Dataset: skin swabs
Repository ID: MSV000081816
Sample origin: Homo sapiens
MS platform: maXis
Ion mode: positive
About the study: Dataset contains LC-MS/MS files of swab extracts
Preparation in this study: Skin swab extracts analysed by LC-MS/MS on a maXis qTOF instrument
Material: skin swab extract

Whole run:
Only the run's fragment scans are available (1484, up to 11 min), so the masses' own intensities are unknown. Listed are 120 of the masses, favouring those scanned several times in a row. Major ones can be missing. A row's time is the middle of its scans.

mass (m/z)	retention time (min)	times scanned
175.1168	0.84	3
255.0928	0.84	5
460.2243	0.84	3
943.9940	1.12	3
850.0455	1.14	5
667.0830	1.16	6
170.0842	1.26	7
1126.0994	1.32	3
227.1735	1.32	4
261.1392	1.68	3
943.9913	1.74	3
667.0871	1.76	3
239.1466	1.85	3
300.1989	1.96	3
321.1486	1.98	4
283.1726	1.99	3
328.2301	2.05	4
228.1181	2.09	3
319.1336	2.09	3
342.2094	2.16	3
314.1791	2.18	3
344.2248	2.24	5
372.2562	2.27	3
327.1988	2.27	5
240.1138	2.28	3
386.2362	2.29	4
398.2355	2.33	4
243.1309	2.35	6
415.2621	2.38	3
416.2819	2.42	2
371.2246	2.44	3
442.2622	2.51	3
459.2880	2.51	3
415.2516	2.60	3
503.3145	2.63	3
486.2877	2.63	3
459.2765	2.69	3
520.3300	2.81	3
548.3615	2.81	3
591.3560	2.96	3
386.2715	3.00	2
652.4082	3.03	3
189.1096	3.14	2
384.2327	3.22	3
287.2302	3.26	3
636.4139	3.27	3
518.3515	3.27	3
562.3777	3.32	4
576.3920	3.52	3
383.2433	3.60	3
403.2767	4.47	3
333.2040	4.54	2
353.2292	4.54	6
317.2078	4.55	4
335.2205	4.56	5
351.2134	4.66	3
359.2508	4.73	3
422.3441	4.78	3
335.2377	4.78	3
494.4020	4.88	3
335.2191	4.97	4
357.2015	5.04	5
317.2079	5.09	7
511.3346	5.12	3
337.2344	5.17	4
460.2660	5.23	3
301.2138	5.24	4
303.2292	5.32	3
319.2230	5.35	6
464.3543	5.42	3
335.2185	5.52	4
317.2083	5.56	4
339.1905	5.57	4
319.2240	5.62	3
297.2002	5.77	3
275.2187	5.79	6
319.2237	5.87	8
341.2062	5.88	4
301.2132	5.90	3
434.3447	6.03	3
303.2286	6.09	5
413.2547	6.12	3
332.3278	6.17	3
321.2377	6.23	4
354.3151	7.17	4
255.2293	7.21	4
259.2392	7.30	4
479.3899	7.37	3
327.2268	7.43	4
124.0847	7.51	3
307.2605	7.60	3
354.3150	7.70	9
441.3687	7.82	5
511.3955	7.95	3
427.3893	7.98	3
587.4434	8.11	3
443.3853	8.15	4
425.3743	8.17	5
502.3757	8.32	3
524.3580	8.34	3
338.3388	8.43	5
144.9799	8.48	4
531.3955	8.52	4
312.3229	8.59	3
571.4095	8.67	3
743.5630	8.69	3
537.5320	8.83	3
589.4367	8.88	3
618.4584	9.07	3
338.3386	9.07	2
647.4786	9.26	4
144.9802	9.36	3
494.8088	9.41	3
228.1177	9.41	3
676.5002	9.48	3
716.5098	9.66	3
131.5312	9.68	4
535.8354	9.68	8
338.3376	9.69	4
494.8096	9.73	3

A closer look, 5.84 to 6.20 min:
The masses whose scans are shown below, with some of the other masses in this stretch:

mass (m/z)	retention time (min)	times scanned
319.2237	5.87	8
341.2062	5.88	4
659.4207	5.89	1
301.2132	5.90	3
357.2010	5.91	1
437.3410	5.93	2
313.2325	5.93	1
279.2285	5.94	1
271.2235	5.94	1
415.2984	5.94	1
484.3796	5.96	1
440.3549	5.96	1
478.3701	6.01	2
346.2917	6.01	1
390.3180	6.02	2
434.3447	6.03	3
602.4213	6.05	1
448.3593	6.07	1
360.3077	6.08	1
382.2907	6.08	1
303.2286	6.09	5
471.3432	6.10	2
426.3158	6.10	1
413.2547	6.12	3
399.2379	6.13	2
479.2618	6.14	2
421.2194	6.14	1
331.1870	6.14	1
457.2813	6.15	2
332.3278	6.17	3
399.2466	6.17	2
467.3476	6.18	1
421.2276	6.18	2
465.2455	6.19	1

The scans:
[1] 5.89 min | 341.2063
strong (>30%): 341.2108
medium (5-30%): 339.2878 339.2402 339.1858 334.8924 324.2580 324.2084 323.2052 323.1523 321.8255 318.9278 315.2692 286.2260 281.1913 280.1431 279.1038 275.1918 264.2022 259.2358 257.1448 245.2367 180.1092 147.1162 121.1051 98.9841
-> Tentative composition C20H30NaO3+. A better scan would help confirm this.

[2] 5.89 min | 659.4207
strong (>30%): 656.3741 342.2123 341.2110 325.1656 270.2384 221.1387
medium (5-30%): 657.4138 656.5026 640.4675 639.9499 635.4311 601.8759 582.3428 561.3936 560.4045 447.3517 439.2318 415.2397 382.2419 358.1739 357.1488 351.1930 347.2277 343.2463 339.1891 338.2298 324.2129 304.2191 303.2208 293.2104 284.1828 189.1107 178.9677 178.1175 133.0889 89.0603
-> Tentative composition C40H60NaO6+. A better scan would help confirm this.

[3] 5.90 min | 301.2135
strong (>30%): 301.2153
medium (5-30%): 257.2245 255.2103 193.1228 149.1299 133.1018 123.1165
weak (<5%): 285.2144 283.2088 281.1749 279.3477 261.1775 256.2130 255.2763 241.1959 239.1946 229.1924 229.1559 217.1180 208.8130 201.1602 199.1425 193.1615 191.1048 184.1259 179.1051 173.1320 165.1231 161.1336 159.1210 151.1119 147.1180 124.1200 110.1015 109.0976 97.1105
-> Tentative composition C20H29O2+. Likely class: Prenol lipids.
Peak assignments:
123.1165 = C9H15+
133.1018 = C10H13+
147.1180 = C11H15+
151.1119 = C10H15O+
161.1336 = C12H17+
173.1320 = C13H17+
179.1051 = C11H15O2+
191.1048 = C12H15O2+
193.1228 = C12H17O2+
229.1559 = C16H21O+
229.1924 = C17H25+
241.1959 = C18H25+
255.2103 = C19H27+
257.2245 = C19H29+
301.2153 = precursor

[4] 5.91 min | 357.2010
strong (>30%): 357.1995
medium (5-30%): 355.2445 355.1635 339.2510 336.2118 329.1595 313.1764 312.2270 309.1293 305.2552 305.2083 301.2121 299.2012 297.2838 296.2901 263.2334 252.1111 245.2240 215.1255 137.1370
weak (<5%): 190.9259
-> Tentative composition C20H30NaO4+. This ion alone may not settle the call.

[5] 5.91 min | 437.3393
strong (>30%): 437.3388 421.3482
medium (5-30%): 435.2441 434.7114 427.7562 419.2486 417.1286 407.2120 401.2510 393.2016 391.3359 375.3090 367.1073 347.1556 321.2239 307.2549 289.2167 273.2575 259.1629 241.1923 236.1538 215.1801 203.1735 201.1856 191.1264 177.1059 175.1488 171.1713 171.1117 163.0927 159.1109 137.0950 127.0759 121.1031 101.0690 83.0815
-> Tentative composition C30H45O2+. A better scan would help confirm this. Some main peaks are unassigned, so the spectrum may be mixed.

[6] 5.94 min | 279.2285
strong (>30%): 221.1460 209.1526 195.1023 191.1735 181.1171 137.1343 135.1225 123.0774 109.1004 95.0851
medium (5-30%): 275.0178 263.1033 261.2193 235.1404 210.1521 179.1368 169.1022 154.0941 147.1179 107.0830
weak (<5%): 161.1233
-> The ion is C18H31O2+. A better scan would help confirm this.

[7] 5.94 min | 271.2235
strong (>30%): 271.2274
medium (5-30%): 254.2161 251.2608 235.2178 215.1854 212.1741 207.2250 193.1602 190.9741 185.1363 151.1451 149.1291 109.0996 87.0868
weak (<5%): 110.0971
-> Tentative composition C16H31O3+. A better scan would help confirm this.

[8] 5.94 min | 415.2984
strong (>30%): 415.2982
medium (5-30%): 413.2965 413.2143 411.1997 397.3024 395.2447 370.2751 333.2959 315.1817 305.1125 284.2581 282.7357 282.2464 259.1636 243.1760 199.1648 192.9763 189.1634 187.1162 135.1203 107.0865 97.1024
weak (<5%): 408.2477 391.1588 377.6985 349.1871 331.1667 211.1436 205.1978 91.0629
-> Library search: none. No confident formula. Neutral losses: CH3NO to 370.2751. By mass alone: 107.0865 C8H11+, 97.1024 C7H13+.

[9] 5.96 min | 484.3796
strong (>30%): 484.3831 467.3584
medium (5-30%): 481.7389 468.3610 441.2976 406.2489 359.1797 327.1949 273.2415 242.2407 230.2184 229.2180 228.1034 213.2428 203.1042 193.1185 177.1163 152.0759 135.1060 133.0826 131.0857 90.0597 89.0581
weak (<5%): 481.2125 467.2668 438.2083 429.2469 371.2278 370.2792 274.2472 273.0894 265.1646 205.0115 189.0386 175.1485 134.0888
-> Likely formula C24H50O8 ([M+NH4]+, ion C24H54NO8+). Likely class: Organooxygen compounds. A better scan would help confirm this.
Peak assignments:
89.0581 = C4H9O2+
131.0857 = C10H11+
175.1485 = C13H19+
203.1042 = C13H15O2+
229.2180 = C14H29O2+
265.1646 = C12H25O6+
467.3584 = C24H51O8+
484.3831 = precursor
Possible structures for C24H50O8 [M+NH4]+ (probability):
CCCCCCCCCCOCCOCCOCCOCCOCCOCCOCCO, p=46%
CC(C)CCCCCCCOCCOCCOCCOCCOCCOCCOCCO, p=5%
not listed, p=49%

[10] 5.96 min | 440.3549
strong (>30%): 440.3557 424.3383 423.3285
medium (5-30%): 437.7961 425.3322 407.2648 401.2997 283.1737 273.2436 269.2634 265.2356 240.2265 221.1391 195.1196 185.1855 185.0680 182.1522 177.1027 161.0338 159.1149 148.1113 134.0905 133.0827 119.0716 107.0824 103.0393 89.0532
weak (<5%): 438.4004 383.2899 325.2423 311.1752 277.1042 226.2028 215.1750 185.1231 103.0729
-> Tentatively CCCCCCCCCCOCCOCCOCCOCCOCCOCCO or a related isomer (C22H46O7, [M+NH4]+). Likely class: Organooxygen compounds. A better scan would help confirm this.
Peak assignments:
103.0393 = C4H7O3+
119.0716 = C5H11O3+
159.1149 = C12H15+
182.1522 = C11H20NO+
221.1391 = C10H21O5+
283.1737 = C12H27O7+
423.3285 = C22H47O7+
440.3557 = precursor

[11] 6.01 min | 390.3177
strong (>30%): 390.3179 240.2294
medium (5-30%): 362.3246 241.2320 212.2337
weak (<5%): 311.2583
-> Likely formula C21H43NO5 ([M+H]+, ion C21H44NO5+). A better scan would help confirm this.
Peak assignments:
240.2294 = C15H30NO+
362.3246 = C20H44NO4+
390.3179 = precursor
Possible structures for C21H43NO5 [M+H]+ (probability):
CCCCCCCCCCCCN(C=O)CCOCCOCCOCCO (in silico), p=16%
not listed, p=84%

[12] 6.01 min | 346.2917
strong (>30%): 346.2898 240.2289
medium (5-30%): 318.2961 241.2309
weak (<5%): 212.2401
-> Tentative composition C19H40NO4+. A better scan would help confirm this.

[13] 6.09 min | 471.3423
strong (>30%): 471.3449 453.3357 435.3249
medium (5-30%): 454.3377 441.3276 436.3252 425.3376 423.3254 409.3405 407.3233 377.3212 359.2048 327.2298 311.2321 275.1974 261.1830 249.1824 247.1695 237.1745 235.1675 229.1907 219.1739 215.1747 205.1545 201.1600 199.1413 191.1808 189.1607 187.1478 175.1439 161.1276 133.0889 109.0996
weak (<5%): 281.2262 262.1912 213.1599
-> The ion is C30H47O4+. Likely class: Prenol lipids.
Peak assignments:
109.0996 = C8H13+
187.1478 = C14H19+
191.1808 = C14H23+
219.1739 = C15H23O+
235.1675 = C15H23O2+
247.1695 = C16H23O2+
249.1824 = C16H25O2+
261.1830 = C17H25O2+
275.1974 = C18H27O2+
281.2262 = C21H29+
327.2298 = C22H31O2+
377.3212 = C28H41+
423.3254 = C29H43O2+
425.3376 = C29H45O2+
435.3249 = C30H43O2+
453.3357 = C30H45O3+
471.3449 = precursor

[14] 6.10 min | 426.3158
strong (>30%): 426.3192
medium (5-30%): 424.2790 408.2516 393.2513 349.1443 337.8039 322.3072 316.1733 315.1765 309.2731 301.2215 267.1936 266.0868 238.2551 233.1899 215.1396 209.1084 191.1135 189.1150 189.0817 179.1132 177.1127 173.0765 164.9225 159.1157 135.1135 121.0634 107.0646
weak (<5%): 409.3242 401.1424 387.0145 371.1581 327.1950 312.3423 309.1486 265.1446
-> Tentative composition C22H45NNaO5+. This ion alone may not settle the call.

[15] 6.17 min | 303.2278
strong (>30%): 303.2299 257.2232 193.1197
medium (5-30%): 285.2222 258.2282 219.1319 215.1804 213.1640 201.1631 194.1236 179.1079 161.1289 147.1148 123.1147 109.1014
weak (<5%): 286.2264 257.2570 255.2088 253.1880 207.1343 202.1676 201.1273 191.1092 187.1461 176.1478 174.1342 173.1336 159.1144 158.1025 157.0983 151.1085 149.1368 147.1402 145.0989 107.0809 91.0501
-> Tentative composition C18H32NaO2+. This ion alone may not settle the call.
Peak assignments:
109.1014 = C8H13+
151.1085 = C8H16NaO+
193.1197 = C10H18NaO2+
207.1343 = C11H20NaO2+
215.1804 = C16H23+
303.2299 = precursor

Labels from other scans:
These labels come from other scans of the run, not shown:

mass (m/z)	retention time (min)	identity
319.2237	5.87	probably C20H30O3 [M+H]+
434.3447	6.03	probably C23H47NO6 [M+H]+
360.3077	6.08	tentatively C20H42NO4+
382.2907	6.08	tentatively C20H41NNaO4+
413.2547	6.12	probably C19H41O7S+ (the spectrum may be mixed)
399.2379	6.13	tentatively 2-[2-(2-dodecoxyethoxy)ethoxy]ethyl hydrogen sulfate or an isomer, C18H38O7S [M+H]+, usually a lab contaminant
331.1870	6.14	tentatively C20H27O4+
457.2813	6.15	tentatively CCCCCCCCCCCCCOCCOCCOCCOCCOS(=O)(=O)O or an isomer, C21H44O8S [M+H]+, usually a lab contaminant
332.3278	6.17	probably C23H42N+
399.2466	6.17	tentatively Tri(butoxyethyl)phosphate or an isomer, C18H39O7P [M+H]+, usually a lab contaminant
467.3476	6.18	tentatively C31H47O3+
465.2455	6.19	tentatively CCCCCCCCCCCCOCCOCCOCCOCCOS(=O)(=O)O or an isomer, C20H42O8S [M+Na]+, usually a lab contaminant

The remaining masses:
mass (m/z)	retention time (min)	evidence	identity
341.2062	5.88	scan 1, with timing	probably [M+Na]+ of the molecule that gives 319.2237 (C20H30O3)
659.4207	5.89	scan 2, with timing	probably [2M+Na]+ of the molecule that gives 319.2237 (C20H30O3)
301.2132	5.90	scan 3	tentatively C20H29O2+
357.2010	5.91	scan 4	tentatively C20H30NaO4+
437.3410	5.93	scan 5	tentatively C30H45O2+ (the spectrum may be mixed)
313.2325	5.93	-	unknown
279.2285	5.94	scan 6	probably C18H31O2+
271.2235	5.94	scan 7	tentatively C16H31O3+
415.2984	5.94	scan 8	unknown
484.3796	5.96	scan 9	probably C24H50O8 [M+NH4]+
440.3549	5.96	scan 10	tentatively CCCCCCCCCCOCCOCCOCCOCCOCCOCCO or an isomer, C22H46O7 [M+NH4]+, usually a lab contaminant
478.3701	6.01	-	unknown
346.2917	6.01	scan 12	tentatively C19H40NO4+
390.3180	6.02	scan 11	probably C21H43NO5 [M+H]+
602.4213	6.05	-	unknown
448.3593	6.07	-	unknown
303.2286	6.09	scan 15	tentatively C18H32NaO2+
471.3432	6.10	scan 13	C30H47O4+
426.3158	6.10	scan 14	tentatively C22H45NNaO5+
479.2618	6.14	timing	probably [M+Na]+ of the molecule that gives 457.2813 (tentatively CCCCCCCCCCCCCOCCOCCOCCOCCOS(=O)(=O)O or an isomer), usually a lab contaminant
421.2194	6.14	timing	probably [M+Na]+ of the molecule that gives 399.2379 (C18H38O7S), usually a lab contaminant
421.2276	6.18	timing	probably [M+Na]+ of the molecule that gives 399.2466 (tentatively Tri(butoxyethyl)phosphate or an isomer), usually a lab contaminant

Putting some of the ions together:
- At 5.87 min, 3 masses probably come from one molecule, C20H30O3: 319.2237 [M+H]+, 341.2062 [M+Na]+ and 659.4207 [2M+Na]+.
- At 6.13 min, 2 masses probably come from one molecule, tentatively 2-[2-(2-dodecoxyethoxy)ethoxy]ethyl hydrogen sulfate or an isomer (C18H38O7S), usually a lab contaminant: 399.2379 [M+H]+ and 421.2194 [M+Na]+.
- At 6.15 min, 2 masses probably come from one molecule, tentatively CCCCCCCCCCCCCOCCOCCOCCOCCOS(=O)(=O)O or an isomer (C21H44O8S), usually a lab contaminant: 457.2813 [M+H]+ and 479.2618 [M+Na]+.
- At 6.17 min, 2 masses probably come from one molecule, tentatively Tri(butoxyethyl)phosphate or an isomer (C18H39O7P), usually a lab contaminant: 399.2466 [M+H]+ and 421.2276 [M+Na]+.